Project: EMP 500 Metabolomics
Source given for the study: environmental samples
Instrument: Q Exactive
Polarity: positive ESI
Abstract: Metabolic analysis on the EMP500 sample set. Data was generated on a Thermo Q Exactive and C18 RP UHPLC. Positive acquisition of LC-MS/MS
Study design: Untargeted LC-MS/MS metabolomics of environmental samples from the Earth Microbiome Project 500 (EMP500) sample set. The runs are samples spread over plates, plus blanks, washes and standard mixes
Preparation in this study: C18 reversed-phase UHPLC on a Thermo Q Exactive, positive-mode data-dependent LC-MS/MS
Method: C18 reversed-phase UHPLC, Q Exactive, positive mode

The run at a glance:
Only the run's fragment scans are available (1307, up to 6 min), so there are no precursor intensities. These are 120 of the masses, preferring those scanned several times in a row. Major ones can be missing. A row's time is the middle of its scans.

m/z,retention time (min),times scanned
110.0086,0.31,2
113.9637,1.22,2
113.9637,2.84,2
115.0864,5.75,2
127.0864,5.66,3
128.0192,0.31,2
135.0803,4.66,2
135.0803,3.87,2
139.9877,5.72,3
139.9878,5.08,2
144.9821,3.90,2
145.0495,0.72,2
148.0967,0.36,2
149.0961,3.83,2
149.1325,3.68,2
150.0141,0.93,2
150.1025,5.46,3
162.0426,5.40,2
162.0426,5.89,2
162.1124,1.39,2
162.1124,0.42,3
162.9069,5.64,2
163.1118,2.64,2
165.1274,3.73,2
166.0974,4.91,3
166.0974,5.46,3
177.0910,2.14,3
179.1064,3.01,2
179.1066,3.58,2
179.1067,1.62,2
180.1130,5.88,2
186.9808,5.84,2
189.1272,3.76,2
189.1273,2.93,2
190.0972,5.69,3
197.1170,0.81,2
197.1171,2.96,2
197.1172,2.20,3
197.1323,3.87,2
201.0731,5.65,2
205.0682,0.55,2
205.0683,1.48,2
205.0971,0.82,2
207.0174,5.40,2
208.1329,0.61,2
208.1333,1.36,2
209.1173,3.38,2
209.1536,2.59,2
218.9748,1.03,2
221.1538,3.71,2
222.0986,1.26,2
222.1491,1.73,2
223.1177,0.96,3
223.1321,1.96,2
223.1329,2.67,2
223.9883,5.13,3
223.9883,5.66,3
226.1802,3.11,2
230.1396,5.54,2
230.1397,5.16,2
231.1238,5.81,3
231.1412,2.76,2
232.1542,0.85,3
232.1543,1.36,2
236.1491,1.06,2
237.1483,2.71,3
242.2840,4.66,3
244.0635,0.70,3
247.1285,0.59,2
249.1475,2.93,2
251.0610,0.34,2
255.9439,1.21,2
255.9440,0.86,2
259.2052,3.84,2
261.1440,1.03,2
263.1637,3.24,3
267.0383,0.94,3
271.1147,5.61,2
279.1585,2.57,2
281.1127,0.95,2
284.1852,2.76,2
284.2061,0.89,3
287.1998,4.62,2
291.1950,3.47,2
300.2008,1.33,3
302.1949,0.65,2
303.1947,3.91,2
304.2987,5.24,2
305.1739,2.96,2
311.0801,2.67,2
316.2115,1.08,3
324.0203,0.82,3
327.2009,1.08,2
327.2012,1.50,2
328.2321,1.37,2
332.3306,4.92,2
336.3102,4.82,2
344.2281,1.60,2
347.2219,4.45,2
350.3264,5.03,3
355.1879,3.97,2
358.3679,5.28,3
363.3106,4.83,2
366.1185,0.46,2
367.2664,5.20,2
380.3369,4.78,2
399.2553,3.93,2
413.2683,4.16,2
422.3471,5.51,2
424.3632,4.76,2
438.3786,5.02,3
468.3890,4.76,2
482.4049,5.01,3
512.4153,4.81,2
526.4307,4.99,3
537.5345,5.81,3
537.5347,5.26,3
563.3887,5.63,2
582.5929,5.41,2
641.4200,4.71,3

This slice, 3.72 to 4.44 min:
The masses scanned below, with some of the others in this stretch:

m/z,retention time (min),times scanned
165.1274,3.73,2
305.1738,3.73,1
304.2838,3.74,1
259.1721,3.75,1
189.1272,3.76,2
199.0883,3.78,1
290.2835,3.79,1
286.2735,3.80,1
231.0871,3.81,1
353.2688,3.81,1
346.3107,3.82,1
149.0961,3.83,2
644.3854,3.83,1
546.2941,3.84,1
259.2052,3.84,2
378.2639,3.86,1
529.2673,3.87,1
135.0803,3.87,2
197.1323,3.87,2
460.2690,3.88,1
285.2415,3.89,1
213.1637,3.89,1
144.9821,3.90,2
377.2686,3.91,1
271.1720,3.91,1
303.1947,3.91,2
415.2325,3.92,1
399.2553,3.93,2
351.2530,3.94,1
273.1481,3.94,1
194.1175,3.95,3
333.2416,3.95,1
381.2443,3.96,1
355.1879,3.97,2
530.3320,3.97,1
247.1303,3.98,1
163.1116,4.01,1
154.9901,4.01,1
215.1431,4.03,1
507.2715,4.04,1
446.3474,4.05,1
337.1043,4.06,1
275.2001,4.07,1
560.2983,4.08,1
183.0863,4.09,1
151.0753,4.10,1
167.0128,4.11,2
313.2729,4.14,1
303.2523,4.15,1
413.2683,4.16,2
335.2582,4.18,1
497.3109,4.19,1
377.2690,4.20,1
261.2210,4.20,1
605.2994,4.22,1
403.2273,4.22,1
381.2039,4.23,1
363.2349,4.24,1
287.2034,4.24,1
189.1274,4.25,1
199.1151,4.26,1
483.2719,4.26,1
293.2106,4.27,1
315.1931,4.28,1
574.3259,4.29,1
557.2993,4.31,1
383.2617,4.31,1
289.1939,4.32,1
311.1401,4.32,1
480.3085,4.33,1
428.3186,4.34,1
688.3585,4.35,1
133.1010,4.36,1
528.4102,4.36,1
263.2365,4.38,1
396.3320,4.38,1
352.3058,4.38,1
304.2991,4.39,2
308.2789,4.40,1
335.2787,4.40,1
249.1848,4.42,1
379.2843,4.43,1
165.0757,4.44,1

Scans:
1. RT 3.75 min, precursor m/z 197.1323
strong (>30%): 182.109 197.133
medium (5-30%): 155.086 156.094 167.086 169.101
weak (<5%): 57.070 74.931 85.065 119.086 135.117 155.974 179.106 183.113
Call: The ion is C15H17+. Estimated probability 1.00.
Assigned peaks:
- m/z 197.133 C15H17+ precursor
- m/z 182.109 C14H14+•
- m/z 169.101 C13H13+ (loss of C2H4)
- m/z 167.086 C13H11+ (loss of C2H6)
- m/z 156.094 C12H12+•
- m/z 155.086 C12H11+ (loss of C3H6)
- m/z 119.086 C9H11+ (loss of C6H6)
- m/z 57.070 C4H9+

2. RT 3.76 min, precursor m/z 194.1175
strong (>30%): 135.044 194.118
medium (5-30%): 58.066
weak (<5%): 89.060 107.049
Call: Tentatively (4-carboxyphenyl)methyl-trimethylazanium, C[N+](C)(C)Cc1ccc(C(=O)O)cc1 (C11H16NO2, [M]+). Estimated probability 0.58.
Possible structures for C11H16NO2 [M]+ (probability):
- (4-carboxyphenyl)methyl-trimethylazanium, C[N+](C)(C)Cc1ccc(C(=O)O)cc1: 58%
- (3-carboxyphenyl)methyl-trimethylazanium, C[N+](C)(C)Cc1cccc(C(=O)O)c1: 6%
- something else: 36%
Assigned peaks:
- m/z 194.118 C11H16NO2+ precursor
- m/z 135.044 C8H7O2+ (loss of C3H9N)
- m/z 107.049 C7H7O+ (loss of C4H9NO)
- m/z 58.066 C3H8N+

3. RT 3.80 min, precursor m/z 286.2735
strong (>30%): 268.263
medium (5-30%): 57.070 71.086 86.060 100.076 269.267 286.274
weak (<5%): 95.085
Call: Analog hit: 3-hydroxyoctadecanoyl amylamine | CCCCCCCCCCCCCCCC(O)CC(=O)NCCCCC | [M+H]+ | delta -84.0939 | -C6H12. So [M+H]+ of C17H35NO2. The scaffold is a hypothesis.
Assigned peaks:
- m/z 286.274 C17H36NO2+ precursor
- m/z 268.263 C17H34NO+ (loss of H2O)
- m/z 100.076 C5H10NO+
- m/z 95.085 C7H11+
- m/z 86.060 C4H8NO+
- m/z 71.086 C5H11+
- m/z 57.070 C4H9+

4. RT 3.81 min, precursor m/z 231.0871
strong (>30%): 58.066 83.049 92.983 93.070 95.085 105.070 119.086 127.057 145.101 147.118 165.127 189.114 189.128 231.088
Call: By mass alone: 105.070 C8H9+, 95.085 C7H11+, 93.070 C7H9+, 58.066 C3H8N+.

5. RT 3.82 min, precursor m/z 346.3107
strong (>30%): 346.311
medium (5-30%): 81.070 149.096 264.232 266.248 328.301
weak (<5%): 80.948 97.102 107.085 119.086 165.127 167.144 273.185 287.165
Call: C23H40NO+ fits the precursor's mass; [M+H]+ of C23H39NO. Structure not assigned.
Assigned peaks:
- m/z 346.311 C23H40NO+ precursor
- m/z 328.301 C23H38N+ (loss of H2O)
- m/z 266.248 C17H32NO+ (loss of C6H8)
- m/z 264.232 C17H30NO+ (loss of C6H10)
- m/z 165.127 C11H17O+
- m/z 149.096 C10H13O+
- m/z 119.086 C9H11+
- m/z 107.085 C8H11+
- m/z 97.102 C7H13+
- m/z 81.070 C6H9+

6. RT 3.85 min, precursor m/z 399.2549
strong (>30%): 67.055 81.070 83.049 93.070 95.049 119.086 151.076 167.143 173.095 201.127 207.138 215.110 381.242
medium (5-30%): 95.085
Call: The ion is C25H35O4+. A better scan would help confirm this. Estimated probability 0.91.
Assigned peaks:
- m/z 381.242 C25H33O3+ (loss of H2O)
- m/z 207.138 C13H19O2+
- m/z 201.127 C14H17O+
- m/z 167.143 C11H19O+
- m/z 151.076 C9H11O2+
- m/z 119.086 C9H11+
- m/z 95.085 C7H11+
- m/z 95.049 C6H7O+
- m/z 93.070 C7H9+
- m/z 83.049 C5H7O+
- m/z 81.070 C6H9+
- m/z 67.055 C5H7+

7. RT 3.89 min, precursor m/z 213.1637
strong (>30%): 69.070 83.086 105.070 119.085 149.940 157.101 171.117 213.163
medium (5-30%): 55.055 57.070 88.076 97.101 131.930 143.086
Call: The ion is C16H21+. Estimated probability 1.00.
Assigned peaks:
- m/z 213.163 C16H21+ precursor
- m/z 171.117 C13H15+ (loss of C3H6)
- m/z 157.101 C12H13+ (loss of C4H8)
- m/z 143.086 C11H11+ (loss of C5H10)
- m/z 119.085 C9H11+ (loss of C7H10)
- m/z 105.070 C8H9+
- m/z 97.101 C7H13+
- m/z 83.086 C6H11+
- m/z 69.070 C5H9+
- m/z 57.070 C4H9+
- m/z 55.055 C4H7+

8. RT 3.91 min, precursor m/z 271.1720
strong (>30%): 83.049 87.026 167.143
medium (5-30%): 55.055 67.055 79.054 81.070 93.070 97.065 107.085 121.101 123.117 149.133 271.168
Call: Formula candidates: C15H27O2S+, score 0.82. Assuming C15H27O2S+: assigned product ions: 167.143 C11H19O+, 149.133 C11H17+, 123.117 C9H15+, 121.101 C9H13+, 107.085 C8H11+, 97.065 C6H9O+, 93.070 C7H9+, 87.026 C4H7S+, 83.049 C5H7O+, 81.070 C6H9+, 79.054 C6H7+, 67.055 C5H7+, 55.055 C4H7+.

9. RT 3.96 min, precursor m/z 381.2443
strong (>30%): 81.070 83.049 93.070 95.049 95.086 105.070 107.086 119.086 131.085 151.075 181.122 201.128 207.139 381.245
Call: The ion is C25H33O3+. Estimated probability 1.00.
Assigned peaks:
- m/z 381.245 C25H33O3+ precursor
- m/z 207.139 C13H19O2+
- m/z 201.128 C14H17O+
- m/z 181.122 C11H17O2+
- m/z 151.075 C9H11O2+
- m/z 131.085 C10H11+
- m/z 119.086 C9H11+
- m/z 107.086 C8H11+
- m/z 105.070 C8H9+
- m/z 95.086 C7H11+
- m/z 95.049 C6H7O+
- m/z 93.070 C7H9+
- m/z 83.049 C5H7O+
- m/z 81.070 C6H9+

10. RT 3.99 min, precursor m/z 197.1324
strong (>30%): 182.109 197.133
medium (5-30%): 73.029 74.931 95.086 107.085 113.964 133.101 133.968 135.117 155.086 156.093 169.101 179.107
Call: Best ion formula, uncertain: C15H17+. Estimated probability 0.85.
Assigned peaks:
- m/z 197.133 C15H17+ precursor
- m/z 182.109 C14H14+•
- m/z 169.101 C13H13+ (loss of C2H4)
- m/z 156.093 C12H12+•
- m/z 155.086 C12H11+ (loss of C3H6)
- m/z 133.101 C10H13+ (loss of C5H4)
- m/z 107.085 C8H11+ (loss of C7H6)
- m/z 95.086 C7H11+

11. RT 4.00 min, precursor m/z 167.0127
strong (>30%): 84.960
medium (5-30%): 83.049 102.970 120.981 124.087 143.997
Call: Probably not a sample metabolite as such: calcium adduct ion, CaC5H7N2O2+. A better scan would help confirm this. Estimated probability 0.87.

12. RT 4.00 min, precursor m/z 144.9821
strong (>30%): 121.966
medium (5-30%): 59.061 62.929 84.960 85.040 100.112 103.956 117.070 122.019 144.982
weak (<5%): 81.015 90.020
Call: Unknown.

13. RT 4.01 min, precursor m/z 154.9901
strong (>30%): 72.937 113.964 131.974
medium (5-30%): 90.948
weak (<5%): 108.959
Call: Reads as inorganic or metal-containing ion. Estimated probability 0.80.

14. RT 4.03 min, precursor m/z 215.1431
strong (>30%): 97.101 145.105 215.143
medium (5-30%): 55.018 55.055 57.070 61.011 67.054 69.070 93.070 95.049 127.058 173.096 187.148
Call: The ion is C15H19O+.

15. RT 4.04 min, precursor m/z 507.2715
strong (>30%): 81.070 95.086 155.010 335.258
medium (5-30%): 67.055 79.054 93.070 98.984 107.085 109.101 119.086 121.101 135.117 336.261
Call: Lipid LPG 18:3 (C24H43O9P, [M+H]+); chains and positions are not fixed. Estimated probability 0.90.
Assigned peaks:
- m/z 335.258 C21H35O3+
- m/z 155.010 C3H8O5P+
- m/z 135.117 C10H15+
- m/z 121.101 C9H13+
- m/z 119.086 C9H11+
- m/z 109.101 C8H13+
- m/z 107.085 C8H11+
- m/z 98.984 H4O4P+
- m/z 95.086 C7H11+
- m/z 93.070 C7H9+
- m/z 81.070 C6H9+
- m/z 79.054 C6H7+
- m/z 67.055 C5H7+

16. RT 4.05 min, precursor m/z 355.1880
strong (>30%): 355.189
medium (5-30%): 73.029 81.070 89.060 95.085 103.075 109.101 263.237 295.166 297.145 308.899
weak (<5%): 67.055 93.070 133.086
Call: Ion C20H28NaO4+, likely [M+Na]+ of C20H28O4; structure open. Estimated probability 0.88.
Assigned peaks:
- m/z 355.189 C20H28NaO4+ precursor
- m/z 297.145 C17H22NaO3+ (loss of C3H6O)
- m/z 295.166 C18H24NaO2+ (loss of C2H4O2)
- m/z 109.101 C8H13+
- m/z 103.075 C5H11O2+
- m/z 95.085 C7H11+
- m/z 93.070 C7H9+
- m/z 81.070 C6H9+
- m/z 73.029 C3H5O2+
- m/z 67.055 C5H7+

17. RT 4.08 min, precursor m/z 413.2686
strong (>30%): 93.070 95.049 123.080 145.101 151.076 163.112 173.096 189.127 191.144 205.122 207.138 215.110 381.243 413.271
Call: The ion is C26H37O4+. Estimated probability 0.98.
Assigned peaks:
- m/z 413.271 C26H37O4+ precursor
- m/z 381.243 C25H33O3+ (loss of CH4O)
- m/z 207.138 C13H19O2+
- m/z 205.122 C13H17O2+
- m/z 191.144 C13H19O+
- m/z 189.127 C13H17O+
- m/z 173.096 C12H13O+
- m/z 163.112 C11H15O+
- m/z 151.076 C9H11O2+
- m/z 145.101 C11H13+
- m/z 123.080 C8H11O+
- m/z 95.049 C6H7O+
- m/z 93.070 C7H9+

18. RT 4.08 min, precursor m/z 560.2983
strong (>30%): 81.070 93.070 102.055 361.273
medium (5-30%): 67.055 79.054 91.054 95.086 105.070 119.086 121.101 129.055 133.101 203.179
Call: Ion C27H47NO9P+, likely [M+H]+ of C27H46NO9P; structure open. Estimated probability 0.94.
Assigned peaks:
- m/z 361.273 C23H37O3+
- m/z 203.179 C15H23+
- m/z 133.101 C10H13+
- m/z 129.055 C6H9O3+
- m/z 121.101 C9H13+
- m/z 119.086 C9H11+
- m/z 105.070 C8H9+
- m/z 102.055 C4H8NO2+
- m/z 95.086 C7H11+
- m/z 93.070 C7H9+
- m/z 91.054 C7H7+
- m/z 81.070 C6H9+
- m/z 79.054 C6H7+
- m/z 67.055 C5H7+

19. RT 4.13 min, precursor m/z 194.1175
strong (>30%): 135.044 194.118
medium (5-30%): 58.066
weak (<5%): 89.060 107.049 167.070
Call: Tentatively (4-carboxyphenyl)methyl-trimethylazanium, C[N+](C)(C)Cc1ccc(C(=O)O)cc1 (C11H16NO2, [M]+). Estimated probability 0.57.
Possible structures for C11H16NO2 [M]+ (probability):
- (4-carboxyphenyl)methyl-trimethylazanium, C[N+](C)(C)Cc1ccc(C(=O)O)cc1: 57%
- (3-carboxyphenyl)methyl-trimethylazanium, C[N+](C)(C)Cc1cccc(C(=O)O)c1: 6%
- something else: 37%
Assigned peaks:
- m/z 194.118 C11H16NO2+ precursor
- m/z 135.044 C8H7O2+ (loss of C3H9N)
- m/z 107.049 C7H7O+ (loss of C4H9NO)
- m/z 58.066 C3H8N+

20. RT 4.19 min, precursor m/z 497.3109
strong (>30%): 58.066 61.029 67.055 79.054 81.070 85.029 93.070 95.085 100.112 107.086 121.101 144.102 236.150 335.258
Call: Best ion formula, uncertain: C27H45O8+. Estimated probability 0.59.
Assigned peaks:
- m/z 335.258 C21H35O3+
- m/z 121.101 C9H13+
- m/z 107.086 C8H11+
- m/z 95.085 C7H11+
- m/z 93.070 C7H9+
- m/z 85.029 C4H5O2+
- m/z 81.070 C6H9+
- m/z 79.054 C6H7+
- m/z 67.055 C5H7+
- m/z 61.029 C2H5O2+

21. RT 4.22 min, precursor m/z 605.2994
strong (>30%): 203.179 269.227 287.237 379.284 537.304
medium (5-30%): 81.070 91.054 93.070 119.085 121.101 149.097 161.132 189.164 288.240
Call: By mass alone: 161.132 C12H17+, 149.097 C10H13O+, 121.101 C9H13+, 119.085 C9H11+, 93.070 C7H9+, 91.054 C7H7+, 81.070 C6H9+.

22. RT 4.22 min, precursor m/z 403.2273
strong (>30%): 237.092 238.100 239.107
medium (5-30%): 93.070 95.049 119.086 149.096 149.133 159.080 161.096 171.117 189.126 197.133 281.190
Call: Formula candidates: C27H31O3+, score 0.75. Assuming C27H31O3+: assigned ions: 281.190 C20H25O+, 239.107 C16H15O2+, 237.092 C16H13O2+, 197.133 C15H17+, 171.117 C13H15+, 161.096 C11H13O+, 159.080 C11H11O+, 149.133 C11H17+, 149.096 C10H13O+, 119.086 C9H11+, 95.049 C6H7O+, 93.070 C7H9+.

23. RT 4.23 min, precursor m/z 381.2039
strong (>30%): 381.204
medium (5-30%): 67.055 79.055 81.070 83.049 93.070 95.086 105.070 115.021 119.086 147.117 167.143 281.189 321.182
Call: Ion C22H30NaO4+, likely [M+Na]+ of C22H30O4; structure open. Estimated probability 0.94.
Assigned peaks:
- m/z 381.204 C22H30NaO4+ precursor
- m/z 321.182 C20H26NaO2+ (loss of C2H4O2)
- m/z 167.143 C11H19O+
- m/z 147.117 C11H15+
- m/z 119.086 C9H11+
- m/z 105.070 C8H9+
- m/z 95.086 C7H11+
- m/z 93.070 C7H9+
- m/z 83.049 C5H7O+
- m/z 81.070 C6H9+
- m/z 79.055 C6H7+
- m/z 67.055 C5H7+

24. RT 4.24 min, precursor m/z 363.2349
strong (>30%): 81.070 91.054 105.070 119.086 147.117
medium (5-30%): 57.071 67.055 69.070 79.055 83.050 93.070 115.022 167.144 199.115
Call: Formula candidates: C22H35O2S+, score 0.86. Assuming C22H35O2S+: fragment formulas: 199.115 C11H19OS+, 167.144 C11H19O+, 147.117 C11H15+, 119.086 C9H11+, 115.022 C5H7OS+, 105.070 C8H9+, 93.070 C7H9+, 91.054 C7H7+, 83.050 C5H7O+, 81.070 C6H9+, 79.055 C6H7+, 69.070 C5H9+, 67.055 C5H7+, 57.071 C4H9+.

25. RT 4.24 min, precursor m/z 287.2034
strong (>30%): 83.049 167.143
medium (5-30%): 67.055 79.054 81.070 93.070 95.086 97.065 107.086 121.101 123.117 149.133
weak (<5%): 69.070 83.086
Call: Formula candidates: C16H31O2S+, score 0.80. Assuming C16H31O2S+: fragment formulas: 167.143 C11H19O+, 149.133 C11H17+, 123.117 C9H15+, 121.101 C9H13+, 107.086 C8H11+, 97.065 C6H9O+, 95.086 C7H11+, 93.070 C7H9+, 83.086 C6H11+, 83.049 C5H7O+, 81.070 C6H9+, 79.054 C6H7+, 69.070 C5H9+, 67.055 C5H7+.

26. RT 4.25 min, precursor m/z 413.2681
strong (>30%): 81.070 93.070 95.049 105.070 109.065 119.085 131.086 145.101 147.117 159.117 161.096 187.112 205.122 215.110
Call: Best ion formula, uncertain: C26H37O4+. A better scan would help confirm this. Estimated probability 0.79.
Assigned peaks:
- m/z 205.122 C13H17O2+
- m/z 187.112 C13H15O+
- m/z 161.096 C11H13O+
- m/z 159.117 C12H15+
- m/z 147.117 C11H15+
- m/z 145.101 C11H13+
- m/z 131.086 C10H11+
- m/z 119.085 C9H11+
- m/z 109.065 C7H9O+
- m/z 105.070 C8H9+
- m/z 95.049 C6H7O+
- m/z 93.070 C7H9+
- m/z 81.070 C6H9+

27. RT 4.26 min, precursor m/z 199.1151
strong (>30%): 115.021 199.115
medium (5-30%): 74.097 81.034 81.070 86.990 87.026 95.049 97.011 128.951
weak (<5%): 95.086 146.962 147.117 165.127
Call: Ion C11H19OS+, likely [M+H]+ of C11H18OS; structure open. Estimated probability 0.73.
Assigned peaks:
- m/z 199.115 C11H19OS+ precursor
- m/z 165.127 C11H17O+ (loss of H2S)
- m/z 147.117 C11H15+
- m/z 115.021 C5H7OS+ (loss of C6H12)
- m/z 97.011 C5H5S+
- m/z 95.086 C7H11+
- m/z 95.049 C6H7O+
- m/z 87.026 C4H7S+
- m/z 86.990 C3H3OS+
- m/z 81.070 C6H9+
- m/z 81.034 C5H5O+

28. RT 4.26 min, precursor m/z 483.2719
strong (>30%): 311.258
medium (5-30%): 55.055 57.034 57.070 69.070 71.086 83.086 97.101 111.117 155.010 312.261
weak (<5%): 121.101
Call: Ion C22H44O9P+, likely [M+H]+ of C22H43O9P; structure open. Estimated probability 0.98.
Assigned peaks:
- m/z 311.258 C19H35O3+
- m/z 155.010 C3H8O5P+
- m/z 121.101 C9H13+
- m/z 111.117 C8H15+
- m/z 97.101 C7H13+
- m/z 83.086 C6H11+
- m/z 71.086 C5H11+
- m/z 69.070 C5H9+
- m/z 57.070 C4H9+
- m/z 57.034 C3H5O+
- m/z 55.055 C4H7+

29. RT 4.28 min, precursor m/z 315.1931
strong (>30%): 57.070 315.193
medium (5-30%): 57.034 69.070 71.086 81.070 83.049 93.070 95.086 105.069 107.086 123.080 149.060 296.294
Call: Ion C18H28NaO3+, likely [M+Na]+ of C18H28O3; structure open. A better scan would help confirm this. Estimated probability 0.72.
Assigned peaks:
- m/z 315.193 C18H28NaO3+ precursor
- m/z 149.060 C9H9O2+
- m/z 123.080 C8H11O+
- m/z 107.086 C8H11+
- m/z 105.069 C8H9+
- m/z 95.086 C7H11+
- m/z 93.070 C7H9+
- m/z 83.049 C5H7O+
- m/z 81.070 C6H9+
- m/z 71.086 C5H11+
- m/z 69.070 C5H9+
- m/z 57.070 C4H9+
- m/z 57.034 C3H5O+

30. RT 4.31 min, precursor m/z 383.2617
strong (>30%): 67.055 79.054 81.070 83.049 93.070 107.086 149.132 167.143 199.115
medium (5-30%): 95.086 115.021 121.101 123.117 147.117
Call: Formula candidates: C22H39O3S+, score 0.89. Assuming C22H39O3S+: fragment formulas: 199.115 C11H19OS+, 167.143 C11H19O+, 149.132 C11H17+, 147.117 C11H15+, 123.117 C9H15+, 121.101 C9H13+, 115.021 C5H7OS+, 107.086 C8H11+, 95.086 C7H11+, 93.070 C7H9+, 83.049 C5H7O+, 81.070 C6H9+, 79.054 C6H7+, 67.055 C5H7+.

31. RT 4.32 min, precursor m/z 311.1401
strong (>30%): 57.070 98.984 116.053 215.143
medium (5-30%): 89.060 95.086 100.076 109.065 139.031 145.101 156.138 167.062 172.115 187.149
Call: By mass alone: 145.101 C11H13+, 109.065 C7H9O+, 100.076 C5H10NO+, 95.086 C7H11+, 89.060 C4H9O2+, 57.070 C4H9+. Possible markers: 89.060 (polyethylene glycol unit).

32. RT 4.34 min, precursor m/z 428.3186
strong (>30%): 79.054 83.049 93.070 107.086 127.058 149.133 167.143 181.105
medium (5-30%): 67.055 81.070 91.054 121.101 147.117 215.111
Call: Best ion formula, uncertain: C24H46NO3S+. Estimated probability 0.59.
Assigned peaks:
- m/z 215.111 C11H19O2S+
- m/z 181.105 C11H17S+
- m/z 167.143 C11H19O+
- m/z 149.133 C11H17+
- m/z 147.117 C11H15+
- m/z 127.058 C7H11S+
- m/z 121.101 C9H13+
- m/z 107.086 C8H11+
- m/z 93.070 C7H9+
- m/z 91.054 C7H7+
- m/z 83.049 C5H7O+
- m/z 81.070 C6H9+
- m/z 79.054 C6H7+
- m/z 67.055 C5H7+

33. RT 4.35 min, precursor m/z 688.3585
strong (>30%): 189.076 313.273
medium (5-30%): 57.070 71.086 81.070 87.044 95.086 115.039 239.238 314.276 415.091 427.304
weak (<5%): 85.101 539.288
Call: By mass alone: 115.039 C5H7O3+, 95.086 C7H11+, 87.044 C4H7O2+, 81.070 C6H9+, 71.086 C5H11+, 57.070 C4H9+.

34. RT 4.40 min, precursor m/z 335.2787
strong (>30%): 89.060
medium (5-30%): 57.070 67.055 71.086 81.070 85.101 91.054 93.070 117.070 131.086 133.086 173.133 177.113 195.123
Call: Ion C18H39O5+, likely [M+H]+ of C18H38O5; structure open. Estimated probability 0.96.
Possible structures for C18H38O5 [M+H]+ (probability):
- 2-[2-[2-(2-decoxyethoxy)ethoxy]ethoxy]ethanol, CCCCCCCCCCOCCOCCOCCOCCO: 41%
- something else: 59%
Assigned peaks:
- m/z 195.123 C8H19O5+
- m/z 173.133 C13H17+
- m/z 131.086 C10H11+
- m/z 117.070 C9H9+
- m/z 93.070 C7H9+
- m/z 91.054 C7H7+
- m/z 85.101 C6H13+
- m/z 81.070 C6H9+
- m/z 71.086 C5H11+
- m/z 67.055 C5H7+
- m/z 57.070 C4H9+

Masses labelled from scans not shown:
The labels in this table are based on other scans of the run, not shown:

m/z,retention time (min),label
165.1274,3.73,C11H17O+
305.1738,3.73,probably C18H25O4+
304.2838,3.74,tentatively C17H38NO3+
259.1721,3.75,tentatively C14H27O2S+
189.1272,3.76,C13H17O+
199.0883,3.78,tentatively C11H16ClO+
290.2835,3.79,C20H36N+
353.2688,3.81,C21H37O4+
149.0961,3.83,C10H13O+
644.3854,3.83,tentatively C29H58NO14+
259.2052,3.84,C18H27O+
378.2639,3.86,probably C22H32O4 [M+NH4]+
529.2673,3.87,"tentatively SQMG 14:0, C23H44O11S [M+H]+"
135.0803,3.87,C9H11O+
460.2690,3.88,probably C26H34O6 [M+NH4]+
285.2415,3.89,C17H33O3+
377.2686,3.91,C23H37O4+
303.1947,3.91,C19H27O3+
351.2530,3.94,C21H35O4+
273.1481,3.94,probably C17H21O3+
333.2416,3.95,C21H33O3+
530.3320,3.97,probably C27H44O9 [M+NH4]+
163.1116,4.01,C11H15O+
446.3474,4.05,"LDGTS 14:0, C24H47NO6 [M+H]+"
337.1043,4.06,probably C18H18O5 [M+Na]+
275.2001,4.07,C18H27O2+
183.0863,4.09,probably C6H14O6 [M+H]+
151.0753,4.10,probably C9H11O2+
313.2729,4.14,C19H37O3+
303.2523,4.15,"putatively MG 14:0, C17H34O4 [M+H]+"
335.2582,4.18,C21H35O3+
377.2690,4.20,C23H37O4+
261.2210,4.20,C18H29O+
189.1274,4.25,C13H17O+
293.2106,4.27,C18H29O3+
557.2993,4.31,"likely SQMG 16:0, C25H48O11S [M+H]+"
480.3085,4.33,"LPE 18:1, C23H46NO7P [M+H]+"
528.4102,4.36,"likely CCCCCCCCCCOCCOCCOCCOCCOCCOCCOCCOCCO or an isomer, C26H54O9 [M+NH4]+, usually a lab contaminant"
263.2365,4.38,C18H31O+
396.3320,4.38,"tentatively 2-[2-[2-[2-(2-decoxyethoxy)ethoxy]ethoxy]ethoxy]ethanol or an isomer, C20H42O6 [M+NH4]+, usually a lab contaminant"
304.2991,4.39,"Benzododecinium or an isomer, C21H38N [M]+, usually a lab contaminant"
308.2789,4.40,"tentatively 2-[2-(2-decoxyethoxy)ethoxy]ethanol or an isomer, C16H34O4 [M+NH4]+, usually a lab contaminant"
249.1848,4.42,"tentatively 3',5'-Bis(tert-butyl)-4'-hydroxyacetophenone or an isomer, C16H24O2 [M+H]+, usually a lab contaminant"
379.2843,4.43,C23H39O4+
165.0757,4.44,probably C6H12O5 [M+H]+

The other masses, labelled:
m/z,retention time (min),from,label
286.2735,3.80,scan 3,probably C17H35NO2 [M+H]+
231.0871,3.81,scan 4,unknown
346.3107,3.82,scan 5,probably C23H39NO [M+H]+
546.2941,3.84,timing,probably [M+NH4]+ of the molecule that gives 529.2673 (tentatively SQMG 14:0)
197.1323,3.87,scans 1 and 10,C15H17+
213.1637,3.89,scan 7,C16H21+
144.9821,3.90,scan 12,unknown
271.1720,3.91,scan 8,unknown
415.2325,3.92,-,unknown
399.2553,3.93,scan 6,probably C25H35O4+
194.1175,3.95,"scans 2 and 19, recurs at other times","tentatively (4-carboxyphenyl)methyl-trimethylazanium, C11H16NO2 [M]+, usually a lab contaminant (perhaps background, or a peak's tail)"
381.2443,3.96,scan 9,C25H33O3+
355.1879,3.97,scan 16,probably C20H28O4 [M+Na]+
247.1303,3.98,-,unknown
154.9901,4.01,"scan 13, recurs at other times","probably an inorganic or metal-containing ion (perhaps background, or a peak's tail)"
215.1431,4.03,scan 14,probably C15H19O+
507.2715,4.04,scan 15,"LPG 18:3, C24H43O9P [M+H]+"
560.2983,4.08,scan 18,probably C27H46NO9P [M+H]+
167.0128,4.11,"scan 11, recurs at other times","probably a calcium adduct ion (perhaps background, or a peak's tail)"
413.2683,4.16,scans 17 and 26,C26H37O4+
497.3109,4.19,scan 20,tentatively C27H45O8+
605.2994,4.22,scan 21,unknown
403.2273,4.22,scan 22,unknown
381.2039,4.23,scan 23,probably C22H30O4 [M+Na]+
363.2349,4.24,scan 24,unknown
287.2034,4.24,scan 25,unknown
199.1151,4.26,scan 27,probably C11H18OS [M+H]+
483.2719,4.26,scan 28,probably C22H43O9P [M+H]+
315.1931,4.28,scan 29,probably C18H28O3 [M+Na]+
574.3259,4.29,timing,probably [M+NH4]+ of the molecule that gives 557.2993 (likely SQMG 16:0)
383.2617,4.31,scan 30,unknown
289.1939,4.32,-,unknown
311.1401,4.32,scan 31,unknown
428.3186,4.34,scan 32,tentatively C24H46NO3S+
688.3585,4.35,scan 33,unknown
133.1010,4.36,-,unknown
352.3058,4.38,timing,probably [M+NH4]+ of the molecule that gives 335.2787 (C18H38O5)
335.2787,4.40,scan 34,probably C18H38O5 [M+H]+

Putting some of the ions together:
- At 3.87 min, 2 masses probably come from one molecule, tentatively SQMG 14:0 (C23H44O11S): 529.2673 [M+H]+ and 546.2941 [M+NH4]+.
- At 4.31 min, 2 masses probably come from one molecule, likely SQMG 16:0 (C25H48O11S): 557.2993 [M+H]+ and 574.3259 [M+NH4]+.
- At 4.40 min, 2 masses probably come from one molecule, C18H38O5: 335.2787 [M+H]+ and 352.3058 [M+NH4]+.